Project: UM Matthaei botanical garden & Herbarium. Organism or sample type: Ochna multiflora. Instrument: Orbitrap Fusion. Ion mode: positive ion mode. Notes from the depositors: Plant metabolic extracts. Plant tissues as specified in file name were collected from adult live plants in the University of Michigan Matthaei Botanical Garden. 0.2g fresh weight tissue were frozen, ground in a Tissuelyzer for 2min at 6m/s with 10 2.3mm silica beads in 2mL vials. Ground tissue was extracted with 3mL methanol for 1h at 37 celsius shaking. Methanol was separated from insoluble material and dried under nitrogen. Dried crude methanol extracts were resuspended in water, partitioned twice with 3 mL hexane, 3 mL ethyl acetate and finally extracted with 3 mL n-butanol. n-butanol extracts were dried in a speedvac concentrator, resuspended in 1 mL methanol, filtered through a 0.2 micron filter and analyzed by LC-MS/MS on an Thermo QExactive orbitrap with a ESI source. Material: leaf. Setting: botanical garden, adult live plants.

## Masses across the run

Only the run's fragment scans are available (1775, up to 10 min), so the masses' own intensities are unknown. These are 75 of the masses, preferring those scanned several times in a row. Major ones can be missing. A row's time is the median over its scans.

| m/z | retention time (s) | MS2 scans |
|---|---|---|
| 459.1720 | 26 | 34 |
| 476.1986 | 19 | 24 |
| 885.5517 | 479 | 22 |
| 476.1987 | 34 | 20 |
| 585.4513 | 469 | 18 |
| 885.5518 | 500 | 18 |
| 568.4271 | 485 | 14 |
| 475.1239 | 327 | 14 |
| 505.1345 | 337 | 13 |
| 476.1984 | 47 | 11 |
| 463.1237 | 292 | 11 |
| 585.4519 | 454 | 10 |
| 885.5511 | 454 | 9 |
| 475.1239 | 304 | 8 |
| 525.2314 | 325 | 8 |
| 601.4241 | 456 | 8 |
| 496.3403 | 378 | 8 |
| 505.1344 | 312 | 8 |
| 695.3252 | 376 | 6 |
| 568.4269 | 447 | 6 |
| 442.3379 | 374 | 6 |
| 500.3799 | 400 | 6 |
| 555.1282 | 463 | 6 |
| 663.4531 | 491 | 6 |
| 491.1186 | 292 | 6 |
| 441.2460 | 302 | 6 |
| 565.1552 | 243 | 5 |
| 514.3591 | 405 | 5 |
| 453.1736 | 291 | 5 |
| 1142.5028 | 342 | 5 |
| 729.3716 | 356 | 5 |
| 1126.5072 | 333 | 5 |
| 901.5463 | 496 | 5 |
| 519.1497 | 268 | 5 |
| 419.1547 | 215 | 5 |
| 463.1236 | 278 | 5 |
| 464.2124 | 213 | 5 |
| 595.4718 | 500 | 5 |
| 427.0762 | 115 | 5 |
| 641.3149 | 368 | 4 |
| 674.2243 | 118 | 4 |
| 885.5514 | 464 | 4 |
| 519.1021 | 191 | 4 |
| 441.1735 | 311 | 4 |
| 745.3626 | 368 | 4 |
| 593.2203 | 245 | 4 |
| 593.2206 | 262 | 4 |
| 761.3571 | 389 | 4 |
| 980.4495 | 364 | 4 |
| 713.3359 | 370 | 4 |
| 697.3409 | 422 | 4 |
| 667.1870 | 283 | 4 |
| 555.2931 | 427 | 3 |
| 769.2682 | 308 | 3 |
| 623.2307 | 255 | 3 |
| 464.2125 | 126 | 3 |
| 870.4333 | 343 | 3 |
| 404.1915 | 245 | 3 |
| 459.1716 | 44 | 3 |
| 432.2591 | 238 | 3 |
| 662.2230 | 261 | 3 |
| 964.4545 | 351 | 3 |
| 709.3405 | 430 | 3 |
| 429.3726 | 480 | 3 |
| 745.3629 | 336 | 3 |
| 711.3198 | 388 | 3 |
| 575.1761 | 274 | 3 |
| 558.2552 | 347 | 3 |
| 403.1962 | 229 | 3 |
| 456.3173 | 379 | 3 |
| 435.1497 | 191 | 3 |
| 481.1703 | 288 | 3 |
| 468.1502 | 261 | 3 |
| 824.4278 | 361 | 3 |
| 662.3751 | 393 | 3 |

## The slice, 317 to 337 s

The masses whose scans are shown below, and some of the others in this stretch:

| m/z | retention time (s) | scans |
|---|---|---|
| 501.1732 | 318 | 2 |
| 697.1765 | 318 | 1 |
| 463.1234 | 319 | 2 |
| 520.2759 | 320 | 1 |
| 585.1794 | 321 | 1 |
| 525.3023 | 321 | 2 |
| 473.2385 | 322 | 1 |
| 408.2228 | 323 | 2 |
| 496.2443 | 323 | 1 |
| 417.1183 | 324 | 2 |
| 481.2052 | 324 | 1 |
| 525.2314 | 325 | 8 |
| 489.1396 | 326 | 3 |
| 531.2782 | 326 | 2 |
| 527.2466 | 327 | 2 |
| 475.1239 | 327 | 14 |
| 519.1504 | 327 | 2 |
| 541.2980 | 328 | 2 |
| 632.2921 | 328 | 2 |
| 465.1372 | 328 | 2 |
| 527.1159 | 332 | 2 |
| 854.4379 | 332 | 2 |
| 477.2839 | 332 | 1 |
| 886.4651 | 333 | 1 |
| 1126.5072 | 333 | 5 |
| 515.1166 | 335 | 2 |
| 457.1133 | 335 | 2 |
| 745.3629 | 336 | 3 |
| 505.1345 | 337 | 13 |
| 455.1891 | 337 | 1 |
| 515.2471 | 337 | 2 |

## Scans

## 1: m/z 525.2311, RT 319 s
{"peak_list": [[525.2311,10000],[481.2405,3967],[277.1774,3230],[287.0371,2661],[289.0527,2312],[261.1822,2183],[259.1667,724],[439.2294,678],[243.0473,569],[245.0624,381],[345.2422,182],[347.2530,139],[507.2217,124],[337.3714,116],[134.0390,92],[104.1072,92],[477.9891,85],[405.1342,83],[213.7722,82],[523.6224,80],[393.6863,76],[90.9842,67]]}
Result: C24H38NaO11+; most likely C24H38O11 as [M+Na]+. No structure assigned.

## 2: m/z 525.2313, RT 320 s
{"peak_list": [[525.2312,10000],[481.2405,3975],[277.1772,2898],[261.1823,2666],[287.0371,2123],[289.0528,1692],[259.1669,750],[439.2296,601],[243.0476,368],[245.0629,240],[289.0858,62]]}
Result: Assigned product ions: 481.2405 C23H38NaO9+, 277.1772 C15H26NaO3+. C24H38NaO11+; most likely C24H38O11 as [M+Na]+. No structure assigned.

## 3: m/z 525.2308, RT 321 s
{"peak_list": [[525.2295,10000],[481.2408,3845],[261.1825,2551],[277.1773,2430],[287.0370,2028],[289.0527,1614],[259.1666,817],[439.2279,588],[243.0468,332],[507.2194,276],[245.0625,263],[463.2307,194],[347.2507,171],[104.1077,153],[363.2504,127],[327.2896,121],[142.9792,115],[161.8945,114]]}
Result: C24H38NaO11+; most likely C24H38O11 as [M+Na]+. No structure assigned.

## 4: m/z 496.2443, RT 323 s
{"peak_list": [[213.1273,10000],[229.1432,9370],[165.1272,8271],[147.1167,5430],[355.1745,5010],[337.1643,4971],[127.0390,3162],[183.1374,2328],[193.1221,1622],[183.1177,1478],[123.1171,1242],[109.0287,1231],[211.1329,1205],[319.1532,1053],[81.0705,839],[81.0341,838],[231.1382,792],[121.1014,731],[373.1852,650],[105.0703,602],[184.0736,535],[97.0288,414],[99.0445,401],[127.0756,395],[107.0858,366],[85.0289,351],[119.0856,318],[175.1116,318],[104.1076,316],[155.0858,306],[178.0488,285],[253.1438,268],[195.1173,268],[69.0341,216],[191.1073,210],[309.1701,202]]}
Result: Candidate ion formulas, none certain: C27H34N3O6+, score 0.45. Small ions: 147.1167 C11H15+, 127.0390 C6H7O3+, 123.1171 C9H15+, 109.0287 C6H5O2+, 81.0705 C6H9+.

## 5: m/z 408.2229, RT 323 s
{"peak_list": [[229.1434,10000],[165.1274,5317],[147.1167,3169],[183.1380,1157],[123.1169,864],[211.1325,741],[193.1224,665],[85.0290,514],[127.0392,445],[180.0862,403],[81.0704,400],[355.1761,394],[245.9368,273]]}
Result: C18H34NO9+; most likely C18H30O9 as [M+NH4]+. No structure assigned.

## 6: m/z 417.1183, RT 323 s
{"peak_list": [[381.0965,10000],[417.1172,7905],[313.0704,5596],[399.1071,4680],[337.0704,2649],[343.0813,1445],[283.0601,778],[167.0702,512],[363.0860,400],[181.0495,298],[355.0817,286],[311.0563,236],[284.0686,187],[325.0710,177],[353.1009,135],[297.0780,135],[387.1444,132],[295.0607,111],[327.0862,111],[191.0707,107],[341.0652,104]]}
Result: [M+H]+ of C21H20O9; a weak lead is CC1OC(c2c(O)cc(O)c3c(=O)cc(-c4ccc(O)cc4)oc23)C(O)C(O)C1O or something close to it. Class: Flavonoids.
Ranked candidates for C21H20O9 [M+H]+: CC1OC(c2c(O)cc(O)c3c(=O)cc(-c4ccc(O)cc4)oc23)C(O)C(O)C1O: 0.28 | not listed: 0.72

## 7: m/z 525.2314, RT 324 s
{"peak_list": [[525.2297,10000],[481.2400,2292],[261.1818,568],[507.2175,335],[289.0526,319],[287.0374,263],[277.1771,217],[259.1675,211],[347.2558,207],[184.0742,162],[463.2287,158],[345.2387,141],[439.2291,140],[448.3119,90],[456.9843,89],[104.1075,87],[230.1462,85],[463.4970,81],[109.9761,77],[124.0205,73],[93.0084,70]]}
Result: C24H38NaO11+; most likely C24H38O11 as [M+Na]+. No structure assigned. This scan alone may not settle the call.

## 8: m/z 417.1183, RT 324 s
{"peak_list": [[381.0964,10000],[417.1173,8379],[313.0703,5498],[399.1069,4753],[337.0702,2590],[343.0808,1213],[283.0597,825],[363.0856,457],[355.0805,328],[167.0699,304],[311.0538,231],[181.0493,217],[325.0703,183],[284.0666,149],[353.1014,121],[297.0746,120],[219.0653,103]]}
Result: Fragments: 399.1069 C21H19O8+, 381.0964 C21H17O7+, 337.0702 C19H13O6+, 313.0703 C17H13O6+. Composition C21H21O9+; not identified further. Class: Flavonoids.

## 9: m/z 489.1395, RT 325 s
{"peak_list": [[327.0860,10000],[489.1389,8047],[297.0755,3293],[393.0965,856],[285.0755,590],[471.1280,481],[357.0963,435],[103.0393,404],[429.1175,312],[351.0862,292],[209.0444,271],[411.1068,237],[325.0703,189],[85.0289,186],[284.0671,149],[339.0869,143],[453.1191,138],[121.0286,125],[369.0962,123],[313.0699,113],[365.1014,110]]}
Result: C24H25O11+; most likely C24H24O11 as [M+H]+. No structure assigned.
Ranked candidates for C24H24O11 [M+H]+: COc1cc(O)c2c(=O)cc(-c3ccc(O)cc3)oc2c1C1OC(COC(C)=O)C(O)C(O)C1O (in silico): 0.14 | not listed: 0.86

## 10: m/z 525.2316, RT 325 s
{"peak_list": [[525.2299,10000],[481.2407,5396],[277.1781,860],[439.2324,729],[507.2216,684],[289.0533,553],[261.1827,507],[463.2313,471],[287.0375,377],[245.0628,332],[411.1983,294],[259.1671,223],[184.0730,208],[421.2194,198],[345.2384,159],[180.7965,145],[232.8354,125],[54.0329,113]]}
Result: Assigned ions: 481.2407 C23H38NaO9+, 277.1781 C15H26NaO3+. C24H38NaO11+; most likely C24H38O11 as [M+Na]+. No structure assigned.

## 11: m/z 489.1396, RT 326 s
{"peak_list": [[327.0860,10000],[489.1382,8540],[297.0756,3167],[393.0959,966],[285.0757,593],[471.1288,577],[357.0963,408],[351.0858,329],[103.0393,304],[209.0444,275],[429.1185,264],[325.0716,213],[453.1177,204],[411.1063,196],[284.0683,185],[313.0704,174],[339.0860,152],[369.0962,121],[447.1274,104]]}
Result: C24H25O11+; most likely C24H24O11 as [M+H]+. No structure assigned.
Ranked candidates for C24H24O11 [M+H]+: COc1cc(O)c2c(=O)cc(-c3ccc(O)cc3)oc2c1C1OC(COC(C)=O)C(O)C(O)C1O (in silico): 0.14 | not listed: 0.86

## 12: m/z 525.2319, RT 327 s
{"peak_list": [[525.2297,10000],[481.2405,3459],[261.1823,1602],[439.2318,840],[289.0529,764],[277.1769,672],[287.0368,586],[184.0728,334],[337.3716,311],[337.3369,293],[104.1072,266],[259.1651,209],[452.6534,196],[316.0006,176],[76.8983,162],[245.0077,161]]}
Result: Fragments: 481.2405 C23H38NaO9+, 289.0529 C9H14NaO9+, 287.0368 C9H12NaO9+, 277.1769 C15H26NaO3+, 261.1823 C15H26NaO2+. C24H38NaO11+; most likely C24H38O11 as [M+Na]+. No structure assigned.

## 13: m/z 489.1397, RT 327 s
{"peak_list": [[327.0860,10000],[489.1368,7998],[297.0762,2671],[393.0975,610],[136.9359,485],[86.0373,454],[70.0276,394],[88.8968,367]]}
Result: Candidate ion formulas, none certain: C25H29O6S2+, score 0.38.

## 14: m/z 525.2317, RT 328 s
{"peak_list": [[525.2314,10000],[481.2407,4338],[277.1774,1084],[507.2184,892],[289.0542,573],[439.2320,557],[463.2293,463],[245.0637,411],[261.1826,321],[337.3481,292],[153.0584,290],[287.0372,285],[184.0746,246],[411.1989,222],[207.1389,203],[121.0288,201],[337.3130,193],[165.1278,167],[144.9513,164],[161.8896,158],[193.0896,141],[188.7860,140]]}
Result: C24H38NaO11+; most likely C24H38O11 as [M+Na]+. No structure assigned. This scan alone may not settle the call.

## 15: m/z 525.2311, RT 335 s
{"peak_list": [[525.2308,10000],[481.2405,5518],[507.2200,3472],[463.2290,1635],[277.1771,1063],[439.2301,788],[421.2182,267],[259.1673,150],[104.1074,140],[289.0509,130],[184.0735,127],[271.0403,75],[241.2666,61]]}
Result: C24H38NaO11+; most likely C24H38O11 as [M+Na]+. No structure assigned.

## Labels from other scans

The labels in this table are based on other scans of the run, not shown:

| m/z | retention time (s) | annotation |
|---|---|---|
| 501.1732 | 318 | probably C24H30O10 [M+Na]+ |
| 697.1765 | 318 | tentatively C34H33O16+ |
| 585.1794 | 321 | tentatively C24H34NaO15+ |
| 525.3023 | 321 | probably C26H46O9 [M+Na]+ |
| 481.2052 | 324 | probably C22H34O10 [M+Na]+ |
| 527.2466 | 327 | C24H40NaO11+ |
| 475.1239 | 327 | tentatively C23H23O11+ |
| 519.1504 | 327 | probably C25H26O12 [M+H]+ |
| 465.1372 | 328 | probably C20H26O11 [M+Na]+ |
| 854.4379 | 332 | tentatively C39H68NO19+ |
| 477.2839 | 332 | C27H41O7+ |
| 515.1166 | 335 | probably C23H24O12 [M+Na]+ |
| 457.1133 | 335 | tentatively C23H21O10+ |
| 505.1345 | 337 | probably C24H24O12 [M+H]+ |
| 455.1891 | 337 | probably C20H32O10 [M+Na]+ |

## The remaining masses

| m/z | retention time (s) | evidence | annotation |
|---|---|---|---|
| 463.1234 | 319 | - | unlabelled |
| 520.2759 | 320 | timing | probably [M+NH4]+ of the molecule that gives 525.2314 (C24H38O11) |
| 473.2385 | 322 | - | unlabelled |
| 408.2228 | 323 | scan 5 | probably C18H30O9 [M+NH4]+ |
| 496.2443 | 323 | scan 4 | unlabelled |
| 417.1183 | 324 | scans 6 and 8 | tentatively CC1OC(c2c(O)cc(O)c3c(=O)cc(-c4ccc(O)cc4)oc23)C(O)C(O)C1O or an isomer, C21H20O9 [M+H]+ |
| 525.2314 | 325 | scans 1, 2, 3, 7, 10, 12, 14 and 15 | probably C24H38O11 [M+Na]+ |
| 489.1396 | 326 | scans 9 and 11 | probably C24H24O11 [M+H]+ |
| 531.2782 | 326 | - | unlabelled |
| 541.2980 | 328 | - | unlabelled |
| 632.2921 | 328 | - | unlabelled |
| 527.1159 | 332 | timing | probably [M+Na]+ of the molecule that gives 505.1345 (C24H24O12) |
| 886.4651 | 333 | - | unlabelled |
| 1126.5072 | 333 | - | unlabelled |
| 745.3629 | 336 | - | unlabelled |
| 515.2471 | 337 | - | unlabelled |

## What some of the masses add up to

- At 325 s, 2 masses probably come from one molecule, C24H38O11: 525.2314 [M+Na]+ and 520.2759 [M+NH4]+.
- At 337 s, 2 masses probably come from one molecule, C24H24O12: 505.1345 [M+H]+ and 527.1159 [M+Na]+.